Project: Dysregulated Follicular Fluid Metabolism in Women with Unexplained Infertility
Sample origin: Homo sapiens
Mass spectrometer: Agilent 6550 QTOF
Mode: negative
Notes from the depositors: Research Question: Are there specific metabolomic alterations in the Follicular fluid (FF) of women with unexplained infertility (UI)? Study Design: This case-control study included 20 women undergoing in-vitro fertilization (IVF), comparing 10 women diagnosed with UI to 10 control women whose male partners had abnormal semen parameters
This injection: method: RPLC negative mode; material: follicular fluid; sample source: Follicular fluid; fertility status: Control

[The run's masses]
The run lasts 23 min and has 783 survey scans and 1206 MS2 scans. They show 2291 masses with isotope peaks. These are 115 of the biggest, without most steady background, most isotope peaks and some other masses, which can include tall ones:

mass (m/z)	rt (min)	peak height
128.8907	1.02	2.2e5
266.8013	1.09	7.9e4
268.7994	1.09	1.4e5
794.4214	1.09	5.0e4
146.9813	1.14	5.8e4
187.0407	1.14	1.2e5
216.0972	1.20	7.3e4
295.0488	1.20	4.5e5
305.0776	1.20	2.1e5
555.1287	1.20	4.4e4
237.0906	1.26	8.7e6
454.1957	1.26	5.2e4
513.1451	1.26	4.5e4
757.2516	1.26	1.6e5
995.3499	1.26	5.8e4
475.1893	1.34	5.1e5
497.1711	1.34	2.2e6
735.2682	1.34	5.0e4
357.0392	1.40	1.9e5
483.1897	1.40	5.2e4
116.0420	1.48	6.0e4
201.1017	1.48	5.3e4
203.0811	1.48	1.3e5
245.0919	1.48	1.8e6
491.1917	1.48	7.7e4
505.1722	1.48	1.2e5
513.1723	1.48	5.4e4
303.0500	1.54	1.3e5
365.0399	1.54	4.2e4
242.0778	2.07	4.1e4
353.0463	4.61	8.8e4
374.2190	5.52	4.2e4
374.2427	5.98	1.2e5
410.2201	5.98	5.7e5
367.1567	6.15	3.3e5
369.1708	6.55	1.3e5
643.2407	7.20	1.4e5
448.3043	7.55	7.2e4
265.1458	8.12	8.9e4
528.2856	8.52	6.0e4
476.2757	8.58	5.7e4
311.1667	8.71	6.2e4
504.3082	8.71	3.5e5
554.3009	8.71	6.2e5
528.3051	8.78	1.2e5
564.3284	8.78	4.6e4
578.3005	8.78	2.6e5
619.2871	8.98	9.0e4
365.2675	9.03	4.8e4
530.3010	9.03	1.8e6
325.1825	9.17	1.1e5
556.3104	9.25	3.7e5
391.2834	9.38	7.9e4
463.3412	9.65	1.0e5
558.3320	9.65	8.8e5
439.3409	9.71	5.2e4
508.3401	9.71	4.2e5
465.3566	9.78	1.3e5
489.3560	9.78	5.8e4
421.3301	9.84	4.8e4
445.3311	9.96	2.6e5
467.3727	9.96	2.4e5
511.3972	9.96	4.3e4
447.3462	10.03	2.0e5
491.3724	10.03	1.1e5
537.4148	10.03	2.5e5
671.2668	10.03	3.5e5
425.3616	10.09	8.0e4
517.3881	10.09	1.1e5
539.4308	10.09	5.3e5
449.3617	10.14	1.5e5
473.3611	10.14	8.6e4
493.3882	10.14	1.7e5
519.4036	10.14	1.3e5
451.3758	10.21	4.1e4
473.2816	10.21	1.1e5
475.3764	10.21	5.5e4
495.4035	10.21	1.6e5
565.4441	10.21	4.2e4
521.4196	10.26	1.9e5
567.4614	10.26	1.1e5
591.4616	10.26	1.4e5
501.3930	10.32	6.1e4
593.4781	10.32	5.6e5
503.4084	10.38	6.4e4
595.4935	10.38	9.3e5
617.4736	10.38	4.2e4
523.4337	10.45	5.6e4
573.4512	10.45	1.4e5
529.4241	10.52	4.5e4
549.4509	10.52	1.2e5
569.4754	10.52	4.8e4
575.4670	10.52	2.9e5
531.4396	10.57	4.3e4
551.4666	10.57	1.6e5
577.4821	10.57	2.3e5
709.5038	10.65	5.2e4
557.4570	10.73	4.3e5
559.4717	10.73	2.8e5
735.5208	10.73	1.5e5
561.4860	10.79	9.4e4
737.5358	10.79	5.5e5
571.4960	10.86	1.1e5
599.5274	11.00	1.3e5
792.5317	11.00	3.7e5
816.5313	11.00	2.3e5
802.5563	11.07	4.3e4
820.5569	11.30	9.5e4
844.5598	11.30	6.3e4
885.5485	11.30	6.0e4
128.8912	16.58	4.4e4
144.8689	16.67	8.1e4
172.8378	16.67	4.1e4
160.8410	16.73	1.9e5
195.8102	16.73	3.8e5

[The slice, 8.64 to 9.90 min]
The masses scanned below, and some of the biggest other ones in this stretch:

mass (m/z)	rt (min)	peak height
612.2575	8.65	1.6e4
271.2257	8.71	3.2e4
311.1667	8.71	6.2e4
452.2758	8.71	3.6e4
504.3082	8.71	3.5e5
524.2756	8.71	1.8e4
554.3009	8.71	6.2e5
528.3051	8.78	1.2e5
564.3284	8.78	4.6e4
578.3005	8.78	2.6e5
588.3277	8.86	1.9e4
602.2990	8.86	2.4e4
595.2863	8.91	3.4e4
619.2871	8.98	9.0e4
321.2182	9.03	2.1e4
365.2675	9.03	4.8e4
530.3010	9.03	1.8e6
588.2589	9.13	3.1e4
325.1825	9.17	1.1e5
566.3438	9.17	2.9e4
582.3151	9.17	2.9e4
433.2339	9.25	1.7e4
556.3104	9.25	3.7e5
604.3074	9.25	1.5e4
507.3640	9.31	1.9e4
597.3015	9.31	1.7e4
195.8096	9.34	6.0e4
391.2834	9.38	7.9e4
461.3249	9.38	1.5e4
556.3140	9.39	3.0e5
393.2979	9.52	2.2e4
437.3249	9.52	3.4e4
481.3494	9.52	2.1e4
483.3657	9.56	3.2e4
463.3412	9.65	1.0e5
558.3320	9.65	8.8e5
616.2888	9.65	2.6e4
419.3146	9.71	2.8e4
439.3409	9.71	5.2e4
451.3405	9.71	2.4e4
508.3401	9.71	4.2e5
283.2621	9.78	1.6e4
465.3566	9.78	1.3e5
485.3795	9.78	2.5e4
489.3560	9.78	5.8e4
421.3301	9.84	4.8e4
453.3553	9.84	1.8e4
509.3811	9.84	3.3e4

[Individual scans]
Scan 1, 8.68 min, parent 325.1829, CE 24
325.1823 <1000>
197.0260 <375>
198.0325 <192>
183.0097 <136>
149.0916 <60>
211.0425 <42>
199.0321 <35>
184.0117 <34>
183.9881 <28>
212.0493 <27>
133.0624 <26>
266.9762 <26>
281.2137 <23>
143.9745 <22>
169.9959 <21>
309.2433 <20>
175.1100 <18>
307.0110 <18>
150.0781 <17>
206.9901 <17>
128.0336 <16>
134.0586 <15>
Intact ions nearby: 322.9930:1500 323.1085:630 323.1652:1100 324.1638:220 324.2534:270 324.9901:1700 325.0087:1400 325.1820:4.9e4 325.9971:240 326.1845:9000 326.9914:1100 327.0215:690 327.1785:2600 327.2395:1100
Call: C18H29O3S-; most likely C18H30O3S as [M-H]-. No structure assigned. (p = 0.82).
Fragment ions: m/z 325.1823 C18H29O3S- (precursor); m/z 211.0425 C10H11O3S-; m/z 197.0260 C9H9O3S-; m/z 183.0097 C8H7O3S-

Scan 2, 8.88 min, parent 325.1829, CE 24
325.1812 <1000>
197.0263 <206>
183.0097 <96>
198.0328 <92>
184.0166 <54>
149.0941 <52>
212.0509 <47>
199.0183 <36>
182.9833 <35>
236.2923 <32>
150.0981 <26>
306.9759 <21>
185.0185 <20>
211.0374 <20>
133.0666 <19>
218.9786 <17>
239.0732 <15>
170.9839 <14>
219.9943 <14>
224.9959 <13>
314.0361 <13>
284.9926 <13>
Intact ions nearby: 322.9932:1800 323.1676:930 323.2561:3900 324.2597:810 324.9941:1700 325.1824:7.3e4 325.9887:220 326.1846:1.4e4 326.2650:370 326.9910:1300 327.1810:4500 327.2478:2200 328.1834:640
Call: C18H29O3S-; most likely C18H30O3S as [M-H]-. No structure assigned. (p = 0.71).
Fragment ions: m/z 325.1812 C18H29O3S- (precursor); m/z 239.0732 C12H15O3S- (C6H14 lost); m/z 198.0328 C9H10O3S-•; m/z 197.0263 C9H9O3S-; m/z 183.0097 C8H7O3S-

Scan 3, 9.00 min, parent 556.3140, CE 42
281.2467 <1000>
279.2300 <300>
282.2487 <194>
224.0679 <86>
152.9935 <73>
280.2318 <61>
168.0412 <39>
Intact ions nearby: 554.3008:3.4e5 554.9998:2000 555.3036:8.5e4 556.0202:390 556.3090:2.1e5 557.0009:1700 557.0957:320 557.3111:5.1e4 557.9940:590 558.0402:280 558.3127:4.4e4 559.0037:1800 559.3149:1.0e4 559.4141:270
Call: A weak lead: LPC 18:1, C26H52NO7P, [M+Cl]-. (p = 0.67).
Fragment ions: m/z 281.2467 C18H33O2-; m/z 279.2300 C18H31O2-

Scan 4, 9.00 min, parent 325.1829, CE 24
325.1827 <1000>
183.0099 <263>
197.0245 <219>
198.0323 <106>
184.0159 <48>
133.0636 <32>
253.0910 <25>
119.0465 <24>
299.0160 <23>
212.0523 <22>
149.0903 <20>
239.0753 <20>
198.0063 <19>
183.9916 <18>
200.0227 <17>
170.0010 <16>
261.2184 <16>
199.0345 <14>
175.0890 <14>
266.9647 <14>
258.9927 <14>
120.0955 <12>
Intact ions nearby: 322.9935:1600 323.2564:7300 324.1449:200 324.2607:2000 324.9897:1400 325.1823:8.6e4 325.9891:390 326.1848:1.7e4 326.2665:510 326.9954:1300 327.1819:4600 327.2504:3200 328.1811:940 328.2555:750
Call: Composition C18H29O3S-; not identified further. This scan alone may not settle the call.

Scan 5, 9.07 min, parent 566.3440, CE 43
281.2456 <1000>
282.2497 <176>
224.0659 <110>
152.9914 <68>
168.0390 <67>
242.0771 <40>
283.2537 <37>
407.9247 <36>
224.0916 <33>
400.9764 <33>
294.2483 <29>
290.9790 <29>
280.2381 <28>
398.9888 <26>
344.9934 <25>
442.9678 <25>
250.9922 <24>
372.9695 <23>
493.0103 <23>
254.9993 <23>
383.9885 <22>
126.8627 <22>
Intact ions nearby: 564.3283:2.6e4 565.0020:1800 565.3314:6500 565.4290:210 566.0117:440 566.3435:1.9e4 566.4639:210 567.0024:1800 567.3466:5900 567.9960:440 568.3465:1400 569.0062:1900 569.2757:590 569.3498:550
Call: Tentative composition C27H53NO9P-. (p = 0.87). Likely class: Glycerophospholipids.
Fragment ions: m/z 281.2456 C18H33O2-; m/z 224.0659 C11H12O5-•

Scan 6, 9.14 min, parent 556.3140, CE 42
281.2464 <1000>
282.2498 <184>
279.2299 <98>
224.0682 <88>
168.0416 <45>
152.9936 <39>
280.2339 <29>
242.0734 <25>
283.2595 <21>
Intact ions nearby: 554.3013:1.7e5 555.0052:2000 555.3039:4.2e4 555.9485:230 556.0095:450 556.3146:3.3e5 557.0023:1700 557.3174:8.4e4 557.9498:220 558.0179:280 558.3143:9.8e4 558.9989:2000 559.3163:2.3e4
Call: A weak lead: LPC 18:1, C26H52NO7P, [M+Cl]-. (p = 0.68).
Fragment ions: m/z 281.2464 C18H33O2-; m/z 279.2299 C18H31O2-

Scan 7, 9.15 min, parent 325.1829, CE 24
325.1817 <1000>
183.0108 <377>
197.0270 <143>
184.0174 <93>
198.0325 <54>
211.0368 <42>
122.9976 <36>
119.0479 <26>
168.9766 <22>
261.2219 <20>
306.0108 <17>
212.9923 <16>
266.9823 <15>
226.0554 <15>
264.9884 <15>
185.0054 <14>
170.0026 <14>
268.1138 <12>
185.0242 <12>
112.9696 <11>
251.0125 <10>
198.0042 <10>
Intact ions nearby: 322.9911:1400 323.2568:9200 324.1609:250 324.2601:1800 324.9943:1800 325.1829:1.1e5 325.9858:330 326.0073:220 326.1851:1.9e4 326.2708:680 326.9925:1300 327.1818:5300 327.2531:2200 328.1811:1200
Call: C18H29O3S-; most likely C18H30O3S as [M-H]-. No structure assigned. This scan alone may not settle the call. (p = 0.93).
Ranked candidates for C18H30O3S [M-H]-: 4-dodecan-6-ylbenzenesulfonic acid, CCCCCCC(CCCCC)c1ccc(S(=O)(=O)O)cc1: 0.21; 4-dodecan-3-ylbenzenesulfonic acid, CCCCCCCCCC(CC)c1ccc(S(=O)(=O)O)cc1: 0.12; 4-dodecan-5-ylbenzenesulfonic acid, CCCCCCCC(CCCC)c1ccc(S(=O)(=O)O)cc1: 0.10; Dodecylbenzenesulfonic acid, CCCCCCCCCCCCc1ccc(S(=O)(=O)O)cc1: 0.04; 4-dodecan-4-ylbenzenesulfonic acid, CCCCCCCCC(CCC)c1ccc(S(=O)(=O)O)cc1: 0.03; none of these: 0.50
Fragment ions: m/z 325.1817 C18H29O3S- (precursor); m/z 197.0270 C9H9O3S-; m/z 184.0174 C8H8O3S-•; m/z 183.0108 C8H7O3S-

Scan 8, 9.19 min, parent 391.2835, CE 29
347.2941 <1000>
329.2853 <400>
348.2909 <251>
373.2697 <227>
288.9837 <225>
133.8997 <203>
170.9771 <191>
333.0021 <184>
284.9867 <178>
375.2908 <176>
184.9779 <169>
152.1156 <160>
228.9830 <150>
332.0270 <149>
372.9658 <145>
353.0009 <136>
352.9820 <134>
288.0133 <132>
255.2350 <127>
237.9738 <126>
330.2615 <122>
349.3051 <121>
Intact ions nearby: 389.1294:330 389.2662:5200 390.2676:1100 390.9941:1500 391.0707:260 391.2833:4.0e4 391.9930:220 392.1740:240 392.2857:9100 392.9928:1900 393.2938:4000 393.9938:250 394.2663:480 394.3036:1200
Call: Tentative composition C24H39O4-. Some main peaks are unassigned, so the spectrum may be mixed.

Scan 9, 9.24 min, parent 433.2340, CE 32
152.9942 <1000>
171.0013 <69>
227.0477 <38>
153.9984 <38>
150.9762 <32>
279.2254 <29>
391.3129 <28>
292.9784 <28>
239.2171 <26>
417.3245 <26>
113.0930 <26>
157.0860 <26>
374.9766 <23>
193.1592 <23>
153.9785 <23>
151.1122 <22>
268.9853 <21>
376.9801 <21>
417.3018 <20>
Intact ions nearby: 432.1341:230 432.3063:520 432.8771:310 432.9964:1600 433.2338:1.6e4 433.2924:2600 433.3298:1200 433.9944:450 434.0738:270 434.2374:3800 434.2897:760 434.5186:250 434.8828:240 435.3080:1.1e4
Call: A weak lead: LPA 18:2, C21H39O7P, [M-H]-. (p = 0.64).
Fragment ions: m/z 152.9942 C3H6O5P-

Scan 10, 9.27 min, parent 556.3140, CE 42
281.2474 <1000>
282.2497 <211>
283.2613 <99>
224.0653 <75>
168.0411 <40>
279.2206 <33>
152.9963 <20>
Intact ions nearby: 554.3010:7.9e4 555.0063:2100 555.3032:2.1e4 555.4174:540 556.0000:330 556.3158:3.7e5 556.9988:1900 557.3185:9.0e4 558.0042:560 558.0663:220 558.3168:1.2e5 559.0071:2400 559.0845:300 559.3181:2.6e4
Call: A weak lead: LPC 18:1, C26H52NO7P, [M+Cl]-. (p = 0.68).
Fragment ions: m/z 283.2613 C18H35O2-; m/z 281.2474 C18H33O2-

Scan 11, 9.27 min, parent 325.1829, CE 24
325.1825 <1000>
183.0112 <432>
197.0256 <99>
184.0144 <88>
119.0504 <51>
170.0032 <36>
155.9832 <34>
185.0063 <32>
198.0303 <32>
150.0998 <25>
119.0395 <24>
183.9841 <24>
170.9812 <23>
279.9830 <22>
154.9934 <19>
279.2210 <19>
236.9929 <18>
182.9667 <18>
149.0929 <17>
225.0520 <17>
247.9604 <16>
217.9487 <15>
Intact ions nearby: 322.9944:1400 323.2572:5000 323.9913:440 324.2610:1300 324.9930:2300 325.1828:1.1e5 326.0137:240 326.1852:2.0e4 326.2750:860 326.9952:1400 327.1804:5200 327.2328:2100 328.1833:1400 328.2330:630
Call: Tentatively 4-dodecan-6-ylbenzenesulfonic acid, CCCCCCC(CCCCC)c1ccc(S(=O)(=O)O)cc1 or a related isomer (C18H30O3S, [M-H]-). (p = 0.51). Likely class: Benzene and substituted derivatives. This scan alone may not settle the call.
Fragment ions: m/z 325.1825 C18H29O3S- (precursor); m/z 197.0256 C9H9O3S-; m/z 183.0112 C8H7O3S-

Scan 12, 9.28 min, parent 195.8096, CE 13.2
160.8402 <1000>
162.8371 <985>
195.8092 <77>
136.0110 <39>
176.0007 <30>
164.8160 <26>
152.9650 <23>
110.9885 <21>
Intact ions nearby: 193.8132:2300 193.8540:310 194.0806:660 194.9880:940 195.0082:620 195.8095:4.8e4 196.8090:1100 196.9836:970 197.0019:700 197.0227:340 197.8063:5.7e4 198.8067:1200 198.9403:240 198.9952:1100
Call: Reads as inorganic or metal-containing ion. (p = 0.80)

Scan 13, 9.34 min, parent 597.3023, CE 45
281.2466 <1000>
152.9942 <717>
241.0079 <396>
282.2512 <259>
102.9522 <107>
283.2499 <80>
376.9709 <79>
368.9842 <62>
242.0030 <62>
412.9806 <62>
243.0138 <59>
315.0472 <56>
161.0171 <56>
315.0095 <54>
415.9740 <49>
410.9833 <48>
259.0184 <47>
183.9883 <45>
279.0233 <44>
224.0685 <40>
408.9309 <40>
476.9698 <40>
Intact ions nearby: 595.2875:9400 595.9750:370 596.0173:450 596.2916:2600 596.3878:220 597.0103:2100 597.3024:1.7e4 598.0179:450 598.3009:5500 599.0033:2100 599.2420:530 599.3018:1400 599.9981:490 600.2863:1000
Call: LPI 18:1, C27H51O12P, [M-H]-; lysophosphatidylinositol by its class-specific fragments.
Fragment ions: m/z 315.0095 C8H12O11P-; m/z 281.2466 C18H33O2-; m/z 152.9942 C3H6O5P-

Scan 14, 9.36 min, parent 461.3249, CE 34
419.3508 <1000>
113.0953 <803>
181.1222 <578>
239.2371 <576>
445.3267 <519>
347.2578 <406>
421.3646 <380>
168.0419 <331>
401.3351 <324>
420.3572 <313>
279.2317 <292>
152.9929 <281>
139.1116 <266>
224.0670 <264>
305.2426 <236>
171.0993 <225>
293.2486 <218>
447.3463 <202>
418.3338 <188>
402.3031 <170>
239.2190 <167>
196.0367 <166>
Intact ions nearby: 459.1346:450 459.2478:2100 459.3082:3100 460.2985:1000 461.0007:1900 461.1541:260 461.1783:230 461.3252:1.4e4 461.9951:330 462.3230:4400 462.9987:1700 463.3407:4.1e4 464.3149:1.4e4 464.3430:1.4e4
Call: Tentative composition C28H45O5-.

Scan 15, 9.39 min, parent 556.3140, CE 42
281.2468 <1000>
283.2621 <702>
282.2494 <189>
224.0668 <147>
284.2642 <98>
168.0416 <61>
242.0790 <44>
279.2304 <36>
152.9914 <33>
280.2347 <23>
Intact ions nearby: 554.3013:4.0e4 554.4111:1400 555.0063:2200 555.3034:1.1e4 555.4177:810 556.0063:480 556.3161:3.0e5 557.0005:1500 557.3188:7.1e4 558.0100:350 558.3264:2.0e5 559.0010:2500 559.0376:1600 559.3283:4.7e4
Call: A weak lead: LPC 18:1, C26H52NO7P, [M+Cl]-. (p = 0.66).
Fragment ions: m/z 283.2621 C18H35O2-; m/z 281.2468 C18H33O2-

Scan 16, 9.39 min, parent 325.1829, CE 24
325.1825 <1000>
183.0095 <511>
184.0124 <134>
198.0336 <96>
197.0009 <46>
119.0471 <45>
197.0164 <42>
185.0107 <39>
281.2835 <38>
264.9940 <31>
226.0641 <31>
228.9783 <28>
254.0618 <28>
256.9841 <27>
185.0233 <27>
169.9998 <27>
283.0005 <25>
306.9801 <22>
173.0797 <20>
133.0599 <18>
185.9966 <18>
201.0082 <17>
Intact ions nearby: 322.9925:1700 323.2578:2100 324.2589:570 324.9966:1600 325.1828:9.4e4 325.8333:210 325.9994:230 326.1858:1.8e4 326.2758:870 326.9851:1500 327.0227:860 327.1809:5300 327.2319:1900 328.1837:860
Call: Tentative composition C18H29O3S-. (p = 0.57).
Ranked candidates for C18H30O3S [M-H]-: 4-dodecan-3-ylbenzenesulfonic acid, CCCCCCCCCC(CC)c1ccc(S(=O)(=O)O)cc1: 0.13; 4-dodecan-5-ylbenzenesulfonic acid, CCCCCCCC(CCCC)c1ccc(S(=O)(=O)O)cc1: 0.03; none of these: 0.84
Fragment ions: m/z 325.1825 C18H29O3S- (precursor); m/z 198.0336 C9H10O3S-•; m/z 183.0095 C8H7O3S-

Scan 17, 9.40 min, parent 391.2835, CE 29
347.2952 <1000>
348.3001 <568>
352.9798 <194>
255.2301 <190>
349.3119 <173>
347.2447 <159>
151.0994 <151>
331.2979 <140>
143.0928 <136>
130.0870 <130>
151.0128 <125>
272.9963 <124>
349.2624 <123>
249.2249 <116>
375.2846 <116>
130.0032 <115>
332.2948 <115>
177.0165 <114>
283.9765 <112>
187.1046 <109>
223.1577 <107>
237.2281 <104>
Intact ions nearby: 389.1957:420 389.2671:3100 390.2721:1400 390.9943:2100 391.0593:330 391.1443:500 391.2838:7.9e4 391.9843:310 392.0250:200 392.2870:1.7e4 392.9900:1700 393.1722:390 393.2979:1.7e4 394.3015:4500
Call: Tentative composition C24H39O4-. Some main peaks are unassigned, so the spectrum may be mixed.

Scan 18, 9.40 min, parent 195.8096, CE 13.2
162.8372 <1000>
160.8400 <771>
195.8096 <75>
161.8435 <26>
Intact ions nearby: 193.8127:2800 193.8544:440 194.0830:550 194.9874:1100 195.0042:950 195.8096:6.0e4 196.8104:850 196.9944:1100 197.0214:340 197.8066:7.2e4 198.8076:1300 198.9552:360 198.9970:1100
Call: Reads as inorganic or metal-containing ion. (p = 0.80)

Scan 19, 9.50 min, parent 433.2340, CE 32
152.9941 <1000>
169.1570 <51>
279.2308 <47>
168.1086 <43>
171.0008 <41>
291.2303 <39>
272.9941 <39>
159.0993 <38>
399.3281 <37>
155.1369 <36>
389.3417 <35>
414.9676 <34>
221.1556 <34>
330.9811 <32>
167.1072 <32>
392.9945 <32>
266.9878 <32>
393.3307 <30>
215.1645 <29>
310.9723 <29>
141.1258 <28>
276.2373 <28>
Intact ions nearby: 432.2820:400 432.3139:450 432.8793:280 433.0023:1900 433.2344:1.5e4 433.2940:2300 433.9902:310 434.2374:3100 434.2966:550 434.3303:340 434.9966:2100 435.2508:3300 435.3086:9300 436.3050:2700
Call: A weak lead: LPA 18:2, C21H39O7P, [M-H]-. (p = 0.64).
Fragment ions: m/z 279.2308 C18H31O2-; m/z 152.9941 C3H6O5P-

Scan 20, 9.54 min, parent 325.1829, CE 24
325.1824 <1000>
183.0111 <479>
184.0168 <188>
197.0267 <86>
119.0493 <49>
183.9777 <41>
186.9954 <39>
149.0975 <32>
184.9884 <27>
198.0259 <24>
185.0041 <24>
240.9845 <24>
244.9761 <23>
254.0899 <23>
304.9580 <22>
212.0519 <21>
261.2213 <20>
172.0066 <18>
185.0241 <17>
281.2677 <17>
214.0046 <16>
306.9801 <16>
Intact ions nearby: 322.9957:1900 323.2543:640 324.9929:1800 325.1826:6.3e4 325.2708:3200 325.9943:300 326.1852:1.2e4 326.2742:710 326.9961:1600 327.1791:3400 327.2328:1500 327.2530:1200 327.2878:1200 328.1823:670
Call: Tentatively 4-dodecan-6-ylbenzenesulfonic acid, CCCCCCC(CCCCC)c1ccc(S(=O)(=O)O)cc1 or a related isomer (C18H30O3S, [M-H]-). (p = 0.51). Likely class: Benzene and substituted derivatives. This scan alone may not settle the call.
Fragment ions: m/z 325.1824 C18H29O3S- (precursor); m/z 261.2213 C18H29O- (O2S lost); m/z 197.0267 C9H9O3S-; m/z 183.0111 C8H7O3S-; m/z 119.0493 C8H7O-

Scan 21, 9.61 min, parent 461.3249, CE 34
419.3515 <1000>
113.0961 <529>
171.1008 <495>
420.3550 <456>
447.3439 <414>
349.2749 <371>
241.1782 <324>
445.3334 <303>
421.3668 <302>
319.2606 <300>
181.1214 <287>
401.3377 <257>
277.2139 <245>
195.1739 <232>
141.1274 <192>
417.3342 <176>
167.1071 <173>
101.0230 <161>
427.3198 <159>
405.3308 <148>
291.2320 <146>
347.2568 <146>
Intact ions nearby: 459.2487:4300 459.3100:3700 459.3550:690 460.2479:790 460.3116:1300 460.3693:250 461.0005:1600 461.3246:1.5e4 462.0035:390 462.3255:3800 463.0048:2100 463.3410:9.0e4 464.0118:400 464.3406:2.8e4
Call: Precursor loses CO2 to 417.3342. Low-mass fragments fit 167.1071 C10H15O2-, 101.0230 C4H5O3-. No formula scored well. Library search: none.

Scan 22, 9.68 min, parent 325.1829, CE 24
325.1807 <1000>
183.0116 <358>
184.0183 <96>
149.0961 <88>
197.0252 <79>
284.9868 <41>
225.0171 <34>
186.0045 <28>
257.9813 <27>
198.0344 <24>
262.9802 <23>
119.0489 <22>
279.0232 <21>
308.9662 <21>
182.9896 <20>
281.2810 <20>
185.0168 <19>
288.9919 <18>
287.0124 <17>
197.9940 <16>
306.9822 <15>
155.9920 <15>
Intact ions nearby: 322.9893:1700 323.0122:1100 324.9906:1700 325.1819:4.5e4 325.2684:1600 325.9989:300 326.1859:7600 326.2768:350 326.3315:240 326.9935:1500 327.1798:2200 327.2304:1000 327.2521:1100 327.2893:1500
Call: C18H29O3S-; most likely C18H30O3S as [M-H]-. No structure assigned. (p = 0.99). Likely class: Benzene and substituted derivatives.
Ranked candidates for C18H30O3S [M-H]-: Dodecylbenzenesulfonic acid, CCCCCCCCCCCCc1ccc(S(=O)(=O)O)cc1: 0.24; 4-dodecan-3-ylbenzenesulfonic acid, CCCCCCCCCC(CC)c1ccc(S(=O)(=O)O)cc1: 0.06; 2-dodecylbenzenesulfonic acid, CCCCCCCCCCCCc1ccccc1S(=O)(=O)O: 0.04; none of these: 0.66
Fragment ions: m/z 325.1807 C18H29O3S- (precursor); m/z 197.0252 C9H9O3S-; m/z 184.0183 C8H8O3S-•; m/z 183.0116 C8H7O3S-; m/z 149.0961 C10H13O-; m/z 119.0489 C8H7O-

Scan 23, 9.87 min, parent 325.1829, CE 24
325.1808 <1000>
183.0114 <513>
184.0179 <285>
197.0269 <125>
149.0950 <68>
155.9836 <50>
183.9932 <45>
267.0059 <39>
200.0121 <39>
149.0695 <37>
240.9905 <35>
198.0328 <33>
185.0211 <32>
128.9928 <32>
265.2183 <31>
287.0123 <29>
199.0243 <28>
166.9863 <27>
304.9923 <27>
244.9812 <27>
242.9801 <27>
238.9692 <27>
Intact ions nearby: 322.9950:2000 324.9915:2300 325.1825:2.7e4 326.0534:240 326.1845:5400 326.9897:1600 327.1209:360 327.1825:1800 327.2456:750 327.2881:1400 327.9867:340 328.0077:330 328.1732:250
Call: C18H29O3S-; most likely C18H30O3S as [M-H]-. No structure assigned. (p = 1.00). Likely class: Benzene and substituted derivatives.
Ranked candidates for C18H30O3S [M-H]-: Dodecylbenzenesulfonic acid, CCCCCCCCCCCCc1ccc(S(=O)(=O)O)cc1: 0.24; 2-dodecylbenzenesulfonic acid, CCCCCCCCCCCCc1ccccc1S(=O)(=O)O: 0.03; none of these: 0.73
Fragment ions: m/z 325.1808 C18H29O3S- (precursor); m/z 197.0269 C9H9O3S-; m/z 184.0179 C8H8O3S-•; m/z 183.0114 C8H7O3S-; m/z 149.0950 C10H13O-

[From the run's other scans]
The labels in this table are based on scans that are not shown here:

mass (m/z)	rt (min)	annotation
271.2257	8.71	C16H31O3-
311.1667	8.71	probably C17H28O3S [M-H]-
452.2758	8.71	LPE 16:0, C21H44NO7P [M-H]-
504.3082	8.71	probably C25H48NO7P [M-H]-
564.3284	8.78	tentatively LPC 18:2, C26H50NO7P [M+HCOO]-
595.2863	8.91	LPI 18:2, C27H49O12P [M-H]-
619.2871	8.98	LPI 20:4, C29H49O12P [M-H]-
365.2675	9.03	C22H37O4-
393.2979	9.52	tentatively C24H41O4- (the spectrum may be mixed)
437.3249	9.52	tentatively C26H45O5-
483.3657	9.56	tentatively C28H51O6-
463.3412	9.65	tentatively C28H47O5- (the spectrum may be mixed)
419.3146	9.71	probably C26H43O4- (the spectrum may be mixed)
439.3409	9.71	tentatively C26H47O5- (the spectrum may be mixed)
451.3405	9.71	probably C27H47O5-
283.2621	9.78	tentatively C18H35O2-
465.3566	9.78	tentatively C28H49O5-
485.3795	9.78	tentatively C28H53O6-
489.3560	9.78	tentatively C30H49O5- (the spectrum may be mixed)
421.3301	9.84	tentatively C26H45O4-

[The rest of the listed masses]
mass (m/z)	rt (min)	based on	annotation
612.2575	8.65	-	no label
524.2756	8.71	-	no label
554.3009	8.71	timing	probably [M+Cl]- of the molecule that gives 564.3284 (tentatively LPC 18:2)
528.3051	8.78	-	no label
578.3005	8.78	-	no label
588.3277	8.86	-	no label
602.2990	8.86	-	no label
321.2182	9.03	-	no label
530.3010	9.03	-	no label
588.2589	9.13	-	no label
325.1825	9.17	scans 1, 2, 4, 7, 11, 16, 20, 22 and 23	tentatively 4-dodecan-6-ylbenzenesulfonic acid or an isomer, C18H30O3S [M-H]-, usually a lab contaminant
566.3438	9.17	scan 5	tentatively C27H53NO9P-
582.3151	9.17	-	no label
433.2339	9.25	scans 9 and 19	tentatively LPA 18:2, C21H39O7P [M-H]-
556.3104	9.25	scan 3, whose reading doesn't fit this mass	no label
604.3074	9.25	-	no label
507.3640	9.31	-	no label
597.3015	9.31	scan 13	LPI 18:1, C27H51O12P [M-H]-
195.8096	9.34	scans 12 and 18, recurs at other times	probably an inorganic or metal-containing ion (perhaps background, or a peak's tail)
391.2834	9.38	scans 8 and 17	tentatively C24H39O4- (the spectrum may be mixed)
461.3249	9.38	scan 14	tentatively C28H45O5-
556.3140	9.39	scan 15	tentatively LPC 18:1, C26H52NO7P [M+Cl]-
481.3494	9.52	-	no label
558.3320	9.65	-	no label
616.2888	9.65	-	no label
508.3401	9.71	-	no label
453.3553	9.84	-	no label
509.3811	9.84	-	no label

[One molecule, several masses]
- At 8.78 min, 2 masses probably come from one molecule, tentatively LPC 18:2 (C26H50NO7P): 564.3284 [M+HCOO]- and 554.3009 [M+Cl]-.